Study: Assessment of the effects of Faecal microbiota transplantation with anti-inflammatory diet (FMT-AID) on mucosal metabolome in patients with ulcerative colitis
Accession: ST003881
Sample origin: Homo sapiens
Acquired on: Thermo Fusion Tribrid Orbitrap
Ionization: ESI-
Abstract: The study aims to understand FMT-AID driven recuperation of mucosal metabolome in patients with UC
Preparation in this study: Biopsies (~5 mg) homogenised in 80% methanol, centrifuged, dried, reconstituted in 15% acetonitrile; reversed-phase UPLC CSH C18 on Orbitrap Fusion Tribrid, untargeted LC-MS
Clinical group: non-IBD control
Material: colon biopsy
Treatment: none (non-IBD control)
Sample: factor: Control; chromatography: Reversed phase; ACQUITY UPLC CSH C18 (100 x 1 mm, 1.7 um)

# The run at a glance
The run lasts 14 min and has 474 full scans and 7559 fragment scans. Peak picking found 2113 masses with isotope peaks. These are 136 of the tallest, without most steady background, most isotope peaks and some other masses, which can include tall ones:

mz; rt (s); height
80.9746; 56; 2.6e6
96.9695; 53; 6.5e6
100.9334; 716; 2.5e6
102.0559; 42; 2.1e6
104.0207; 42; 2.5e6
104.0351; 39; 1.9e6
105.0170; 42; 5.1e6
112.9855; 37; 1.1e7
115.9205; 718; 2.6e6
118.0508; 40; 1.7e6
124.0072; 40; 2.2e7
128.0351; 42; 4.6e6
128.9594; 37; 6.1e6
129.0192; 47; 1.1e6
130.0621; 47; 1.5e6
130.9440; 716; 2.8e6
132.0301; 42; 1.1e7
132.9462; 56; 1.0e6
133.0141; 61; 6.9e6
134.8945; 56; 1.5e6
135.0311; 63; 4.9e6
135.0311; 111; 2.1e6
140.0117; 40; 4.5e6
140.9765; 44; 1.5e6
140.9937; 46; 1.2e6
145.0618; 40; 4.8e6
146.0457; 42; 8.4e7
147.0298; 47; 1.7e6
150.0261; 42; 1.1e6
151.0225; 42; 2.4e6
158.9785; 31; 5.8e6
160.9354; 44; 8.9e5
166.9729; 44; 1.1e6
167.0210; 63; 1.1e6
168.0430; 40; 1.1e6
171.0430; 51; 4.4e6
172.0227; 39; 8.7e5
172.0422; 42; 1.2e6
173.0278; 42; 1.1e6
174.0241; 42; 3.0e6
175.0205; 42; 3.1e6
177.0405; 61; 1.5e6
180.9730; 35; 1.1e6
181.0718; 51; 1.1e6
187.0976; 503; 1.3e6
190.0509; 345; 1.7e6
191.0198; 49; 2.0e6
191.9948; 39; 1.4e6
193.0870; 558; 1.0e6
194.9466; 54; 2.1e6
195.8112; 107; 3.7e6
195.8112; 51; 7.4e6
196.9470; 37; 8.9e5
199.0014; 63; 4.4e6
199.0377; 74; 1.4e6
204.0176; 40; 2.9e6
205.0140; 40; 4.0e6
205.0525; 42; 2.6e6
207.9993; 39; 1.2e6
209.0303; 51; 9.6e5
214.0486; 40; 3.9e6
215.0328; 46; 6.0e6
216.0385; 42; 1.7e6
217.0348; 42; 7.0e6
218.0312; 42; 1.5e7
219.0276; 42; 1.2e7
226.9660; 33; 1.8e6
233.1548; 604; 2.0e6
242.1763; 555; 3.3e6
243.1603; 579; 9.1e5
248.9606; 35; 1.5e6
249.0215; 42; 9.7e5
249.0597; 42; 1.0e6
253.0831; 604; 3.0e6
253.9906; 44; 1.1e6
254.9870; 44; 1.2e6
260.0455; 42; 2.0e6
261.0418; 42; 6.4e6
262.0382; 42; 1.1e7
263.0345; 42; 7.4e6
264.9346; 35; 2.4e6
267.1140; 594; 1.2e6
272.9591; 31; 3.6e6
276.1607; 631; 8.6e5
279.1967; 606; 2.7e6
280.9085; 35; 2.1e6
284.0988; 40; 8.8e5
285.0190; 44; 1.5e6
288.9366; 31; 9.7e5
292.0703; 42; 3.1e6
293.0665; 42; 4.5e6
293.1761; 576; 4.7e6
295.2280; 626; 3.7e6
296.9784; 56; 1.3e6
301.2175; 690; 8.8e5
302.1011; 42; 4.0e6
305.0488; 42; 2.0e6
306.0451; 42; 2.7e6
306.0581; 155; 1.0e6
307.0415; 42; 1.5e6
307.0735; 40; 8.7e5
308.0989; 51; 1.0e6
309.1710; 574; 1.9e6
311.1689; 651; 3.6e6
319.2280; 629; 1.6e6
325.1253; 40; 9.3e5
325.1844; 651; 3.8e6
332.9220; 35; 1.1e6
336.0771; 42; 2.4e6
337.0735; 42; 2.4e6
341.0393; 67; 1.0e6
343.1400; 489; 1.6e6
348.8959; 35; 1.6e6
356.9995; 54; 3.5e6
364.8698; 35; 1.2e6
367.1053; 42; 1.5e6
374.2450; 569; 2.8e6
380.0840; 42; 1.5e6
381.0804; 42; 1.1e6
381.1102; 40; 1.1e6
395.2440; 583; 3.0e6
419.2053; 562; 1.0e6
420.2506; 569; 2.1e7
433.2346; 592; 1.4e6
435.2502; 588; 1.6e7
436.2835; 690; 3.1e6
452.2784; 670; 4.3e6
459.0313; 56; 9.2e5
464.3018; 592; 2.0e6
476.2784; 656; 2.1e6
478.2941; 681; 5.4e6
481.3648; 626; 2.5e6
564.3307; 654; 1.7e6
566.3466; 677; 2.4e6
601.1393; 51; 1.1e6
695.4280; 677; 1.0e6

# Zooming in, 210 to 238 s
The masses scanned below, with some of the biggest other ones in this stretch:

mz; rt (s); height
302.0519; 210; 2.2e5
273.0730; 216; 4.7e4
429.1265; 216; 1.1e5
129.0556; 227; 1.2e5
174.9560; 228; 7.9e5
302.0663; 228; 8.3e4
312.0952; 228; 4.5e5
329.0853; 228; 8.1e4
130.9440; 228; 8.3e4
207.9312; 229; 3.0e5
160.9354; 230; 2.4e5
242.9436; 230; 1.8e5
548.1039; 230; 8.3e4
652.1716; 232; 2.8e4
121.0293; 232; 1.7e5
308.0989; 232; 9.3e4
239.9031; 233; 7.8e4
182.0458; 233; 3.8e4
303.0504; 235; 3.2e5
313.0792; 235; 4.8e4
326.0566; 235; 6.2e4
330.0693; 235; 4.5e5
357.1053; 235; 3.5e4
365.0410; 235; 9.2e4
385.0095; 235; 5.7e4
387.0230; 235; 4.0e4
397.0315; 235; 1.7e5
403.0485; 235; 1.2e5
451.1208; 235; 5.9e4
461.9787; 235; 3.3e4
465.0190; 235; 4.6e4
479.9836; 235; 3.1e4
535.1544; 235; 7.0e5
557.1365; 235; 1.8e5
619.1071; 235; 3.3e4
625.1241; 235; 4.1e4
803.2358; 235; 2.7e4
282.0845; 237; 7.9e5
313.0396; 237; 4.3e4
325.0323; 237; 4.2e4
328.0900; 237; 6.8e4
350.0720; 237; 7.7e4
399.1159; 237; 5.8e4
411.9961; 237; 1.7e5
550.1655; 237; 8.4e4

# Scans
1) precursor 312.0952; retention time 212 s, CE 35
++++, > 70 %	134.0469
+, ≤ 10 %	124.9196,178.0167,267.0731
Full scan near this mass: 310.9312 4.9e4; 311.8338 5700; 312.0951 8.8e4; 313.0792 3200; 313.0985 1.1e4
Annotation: Tentatively Adenosine, Nc1ncnc2c1ncn2C1OC(CO)C(O)C1O (C10H13N5O4, [M+HCOO]-).
Peak formulas, by exact mass:
  267.0731 C10H11N4O5-
  134.0469 C5H4N5-
Candidates for C10H13N5O4 [M+HCOO]-, with the chance of each:
  0.53 Adenosine, Nc1ncnc2c1ncn2C1OC(CO)C(O)C1O
  0.47 none of these

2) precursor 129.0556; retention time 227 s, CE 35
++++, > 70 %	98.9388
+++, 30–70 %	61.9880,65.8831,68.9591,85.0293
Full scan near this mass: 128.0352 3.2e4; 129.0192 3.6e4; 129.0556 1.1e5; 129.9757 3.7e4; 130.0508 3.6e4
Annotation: Best ion formula, uncertain: C6H9O3-. Much of the strong signal is not assigned to this ion.

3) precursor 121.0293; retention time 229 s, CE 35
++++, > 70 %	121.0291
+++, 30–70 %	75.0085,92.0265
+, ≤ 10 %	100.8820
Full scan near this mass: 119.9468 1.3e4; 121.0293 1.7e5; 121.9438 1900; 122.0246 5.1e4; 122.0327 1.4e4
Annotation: Best ion formula, uncertain: C7H5O2-.

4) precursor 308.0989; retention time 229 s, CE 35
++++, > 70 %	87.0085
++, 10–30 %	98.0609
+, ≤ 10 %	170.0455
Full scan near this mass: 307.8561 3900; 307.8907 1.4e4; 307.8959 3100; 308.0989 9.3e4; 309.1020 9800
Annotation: Tentatively N-acetylneuraminate, CC(=O)NC1C(O)CC(O)(C(=O)O)OC1C(O)C(O)CO (C11H19NO9, [M-H]-). Likely class: Organooxygen compounds.
Peak formulas, by exact mass:
  170.0455 C7H8NO4-
  98.0609 C5H8NO-
  87.0085 C3H3O3-
Candidates for C11H19NO9 [M-H]-, with the chance of each:
  0.53 N-acetylneuraminate, CC(=O)NC1C(O)CC(O)(C(=O)O)OC1C(O)C(O)CO
  0.08 Aceneuramic acid, CC(=O)NC(C(O)CC(=O)C(=O)O)C(O)C(O)C(O)CO
  0.39 none of these

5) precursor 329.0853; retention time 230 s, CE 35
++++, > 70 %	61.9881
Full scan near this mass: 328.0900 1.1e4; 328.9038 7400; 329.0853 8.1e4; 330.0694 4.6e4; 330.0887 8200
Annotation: This mass peaks at the same time as that of scan 1, and together they fit one molecule, C10H13N5O4, as [M+HCOO]- there and [M+NO3]- here. Without that clue: No confident match or formula.

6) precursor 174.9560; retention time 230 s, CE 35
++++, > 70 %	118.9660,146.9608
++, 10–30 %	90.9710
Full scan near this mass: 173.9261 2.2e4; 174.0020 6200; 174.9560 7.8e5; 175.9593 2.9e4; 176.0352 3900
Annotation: Probably not a sample metabolite as such: calcium adduct ion, CaC3H3O6-.

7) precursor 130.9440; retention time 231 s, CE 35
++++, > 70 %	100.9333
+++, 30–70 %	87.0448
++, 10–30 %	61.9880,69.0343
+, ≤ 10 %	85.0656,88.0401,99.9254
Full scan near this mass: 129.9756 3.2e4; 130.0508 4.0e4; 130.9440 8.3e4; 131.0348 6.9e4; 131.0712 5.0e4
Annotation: Reads as inorganic or metal-containing ion. This scan alone may not settle the call. The spectrum may be mixed.

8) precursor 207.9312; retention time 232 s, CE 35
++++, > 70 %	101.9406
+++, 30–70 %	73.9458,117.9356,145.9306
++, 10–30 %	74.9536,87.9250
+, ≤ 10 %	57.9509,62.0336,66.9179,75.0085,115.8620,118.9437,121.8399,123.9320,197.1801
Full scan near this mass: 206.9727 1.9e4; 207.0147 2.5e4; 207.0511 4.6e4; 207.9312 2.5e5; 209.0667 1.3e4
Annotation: Reads as inorganic or metal-containing ion.

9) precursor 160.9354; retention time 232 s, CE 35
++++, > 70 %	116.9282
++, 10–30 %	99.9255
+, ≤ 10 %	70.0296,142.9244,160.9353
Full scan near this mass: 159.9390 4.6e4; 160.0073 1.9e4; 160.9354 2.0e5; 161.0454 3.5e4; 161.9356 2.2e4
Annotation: Probably not a sample metabolite as such: iron adduct ion, FeCH3N3OS-.

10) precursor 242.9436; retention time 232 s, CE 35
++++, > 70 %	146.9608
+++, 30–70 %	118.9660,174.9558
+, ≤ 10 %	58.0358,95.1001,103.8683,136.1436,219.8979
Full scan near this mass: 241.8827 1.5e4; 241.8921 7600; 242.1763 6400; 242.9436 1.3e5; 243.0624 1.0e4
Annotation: Reads as inorganic or metal-containing ion.

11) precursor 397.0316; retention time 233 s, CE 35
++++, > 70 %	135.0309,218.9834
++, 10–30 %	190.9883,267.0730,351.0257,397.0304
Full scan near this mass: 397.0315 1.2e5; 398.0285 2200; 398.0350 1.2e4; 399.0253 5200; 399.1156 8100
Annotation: Neutral losses: CH2O2 to 351.0257.

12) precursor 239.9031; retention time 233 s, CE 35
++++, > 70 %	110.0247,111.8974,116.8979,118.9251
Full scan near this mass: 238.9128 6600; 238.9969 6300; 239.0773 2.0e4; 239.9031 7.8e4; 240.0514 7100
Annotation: Reads as inorganic or metal-containing ion.

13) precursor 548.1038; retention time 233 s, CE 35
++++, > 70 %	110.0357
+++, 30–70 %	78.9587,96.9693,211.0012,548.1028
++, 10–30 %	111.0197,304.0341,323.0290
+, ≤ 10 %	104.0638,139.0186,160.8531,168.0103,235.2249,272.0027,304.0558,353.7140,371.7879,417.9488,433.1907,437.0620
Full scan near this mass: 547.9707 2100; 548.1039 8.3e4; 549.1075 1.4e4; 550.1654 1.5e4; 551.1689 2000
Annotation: [M-H]- of C18H24N5O13P; a weak lead is Nc1ccn(C2OC(CO)C(OP(=O)(O)OCC3OC(n4ccc(=O)[nH]c4=O)C(O)C3O)C2O)c(=O)n1 or something close to it.
Peak formulas, by exact mass:
  548.1028 precursor
  304.0341 C9H11N3O7P-
  111.0197 C4H3N2O2-
  110.0357 C4H4N3O-
  96.9693 H2O4P-
  78.9587 O3P-
Candidates for C18H24N5O13P [M-H]-, with the chance of each:
  0.41 Nc1ccn(C2OC(CO)C(OP(=O)(O)OCC3OC(n4ccc(=O)[nH]c4=O)C(O)C3O)C2O)c(=O)n1
  0.28 Nc1ccn(C2OC(COP(=O)(O)OC3C(CO)OC(n4ccc(=O)[nH]c4=O)C3O)C(O)C2O)c(=O)n1
  0.31 none of these

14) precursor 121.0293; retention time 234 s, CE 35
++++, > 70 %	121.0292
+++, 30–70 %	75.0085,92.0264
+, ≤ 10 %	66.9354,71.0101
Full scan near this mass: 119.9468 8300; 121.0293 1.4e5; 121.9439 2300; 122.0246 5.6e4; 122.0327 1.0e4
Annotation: Ion formula C7H5O2-; adduct and structure open. This scan alone may not settle the call.

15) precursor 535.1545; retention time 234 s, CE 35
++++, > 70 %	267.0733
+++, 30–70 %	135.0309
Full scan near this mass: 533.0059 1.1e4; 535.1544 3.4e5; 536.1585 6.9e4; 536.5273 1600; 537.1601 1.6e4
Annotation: Ion formula C20H23N8O10-; adduct and structure open. Likely class: Purine nucleosides.
Peak formulas, by exact mass:
  135.0309 C5H3N4O-

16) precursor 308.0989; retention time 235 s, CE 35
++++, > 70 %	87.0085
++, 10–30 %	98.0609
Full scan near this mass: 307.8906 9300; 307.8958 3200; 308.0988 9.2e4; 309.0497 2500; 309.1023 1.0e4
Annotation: [M-H]- of C11H19NO9; a weak lead is N-acetylneuraminate, CC(=O)NC1C(O)CC(O)(C(=O)O)OC1C(O)C(O)CO or something close to it. Likely class: Organooxygen compounds.
Peak formulas, by exact mass:
  98.0609 C5H8NO-
  87.0085 C3H3O3-
Candidates for C11H19NO9 [M-H]-, with the chance of each:
  0.36 N-acetylneuraminate, CC(=O)NC1C(O)CC(O)(C(=O)O)OC1C(O)C(O)CO
  0.15 Aceneuramic acid, CC(=O)NC(C(O)CC(=O)C(=O)O)C(O)C(O)C(O)CO
  0.49 none of these

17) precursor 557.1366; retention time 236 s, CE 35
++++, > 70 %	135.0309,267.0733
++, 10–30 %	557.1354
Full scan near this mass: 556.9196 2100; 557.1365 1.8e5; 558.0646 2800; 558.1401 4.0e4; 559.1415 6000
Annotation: Ion formula C20H22N8NaO10-; adduct and structure open. Another ion of the same compound would help confirm this.
Peak formulas, by exact mass:
  557.1354 precursor
  267.0733 C10H11N4O5-
  135.0309 C5H3N4O-

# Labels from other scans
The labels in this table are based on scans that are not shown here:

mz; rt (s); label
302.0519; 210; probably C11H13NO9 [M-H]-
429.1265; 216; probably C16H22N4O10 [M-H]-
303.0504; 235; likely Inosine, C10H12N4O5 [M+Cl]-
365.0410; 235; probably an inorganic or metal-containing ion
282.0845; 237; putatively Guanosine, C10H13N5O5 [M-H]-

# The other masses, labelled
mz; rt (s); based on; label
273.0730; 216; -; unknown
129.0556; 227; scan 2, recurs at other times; tentatively C6H9O3- (the spectrum may be mixed) (perhaps background, or a peak's tail)
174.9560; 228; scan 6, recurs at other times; probably a calcium adduct ion (perhaps background, or a peak's tail)
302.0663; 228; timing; probably [M+Cl]- of the molecule that gives 312.0952 (tentatively Adenosine)
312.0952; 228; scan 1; tentatively Adenosine, C10H13N5O4 [M+HCOO]-
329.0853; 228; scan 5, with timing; probably [M+NO3]- of the molecule that gives 312.0952 (tentatively Adenosine)
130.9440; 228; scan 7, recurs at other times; probably an inorganic or metal-containing ion (perhaps background, or a peak's tail)
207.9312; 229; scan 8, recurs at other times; probably an inorganic or metal-containing ion (perhaps background, or a peak's tail)
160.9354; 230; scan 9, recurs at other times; probably an iron adduct ion (perhaps background, or a peak's tail)
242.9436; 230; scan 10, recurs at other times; probably an inorganic or metal-containing ion (perhaps background, or a peak's tail)
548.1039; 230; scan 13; tentatively Nc1ccn(C2OC(CO)C(OP(=O)(O)OCC3OC(n4ccc(=O)[nH]c4=O)C(O)C3O)C2O)c(=O)n1 or an isomer, C18H24N5O13P [M-H]-
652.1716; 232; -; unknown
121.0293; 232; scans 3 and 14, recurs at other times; tentatively C7H5O2- (perhaps background, or a peak's tail)
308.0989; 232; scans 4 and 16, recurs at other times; tentatively N-acetylneuraminate, C11H19NO9 [M-H]- (perhaps background, or a peak's tail)
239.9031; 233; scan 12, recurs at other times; probably an inorganic or metal-containing ion (perhaps background, or a peak's tail)
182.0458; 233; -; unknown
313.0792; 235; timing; probably [M+HCOO]- of the molecule that gives 303.0504 (likely Inosine)
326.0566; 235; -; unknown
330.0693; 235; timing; probably [M+NO3]- of the molecule that gives 303.0504 (likely Inosine)
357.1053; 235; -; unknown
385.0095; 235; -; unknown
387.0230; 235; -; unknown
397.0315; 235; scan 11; unknown
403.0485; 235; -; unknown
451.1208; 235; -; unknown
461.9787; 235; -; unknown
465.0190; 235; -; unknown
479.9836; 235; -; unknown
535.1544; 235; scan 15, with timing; probably [2M-H]- of the molecule that gives 303.0504 (likely Inosine)
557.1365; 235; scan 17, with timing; probably [2M+Na-2H]- of the molecule that gives 303.0504 (likely Inosine)
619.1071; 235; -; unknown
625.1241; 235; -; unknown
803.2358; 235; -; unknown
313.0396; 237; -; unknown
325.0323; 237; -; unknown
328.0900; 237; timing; probably [M+HCOO]- of the molecule that gives 282.0845 (putatively Guanosine)
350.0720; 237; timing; probably [M-H+HCOONa]- of the molecule that gives 282.0845 (putatively Guanosine)
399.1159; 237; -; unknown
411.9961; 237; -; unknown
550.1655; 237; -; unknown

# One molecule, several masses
- At 228 s, 3 masses probably come from one molecule, tentatively Adenosine (C10H13N5O4): 312.0952 [M+HCOO]-, 302.0663 [M+Cl]- and 329.0853 [M+NO3]-.
- At 235 s, 5 masses probably come from one molecule, likely Inosine (C10H12N4O5): 303.0504 [M+Cl]-, 313.0792 [M+HCOO]-, 330.0693 [M+NO3]-, 535.1544 [2M-H]- and 557.1365 [2M+Na-2H]-.
- At 237 s, 3 masses probably come from one molecule, putatively Guanosine (C10H13N5O5): 282.0845 [M-H]-, 328.0900 [M+HCOO]- and 350.0720 [M-H+HCOONa]-.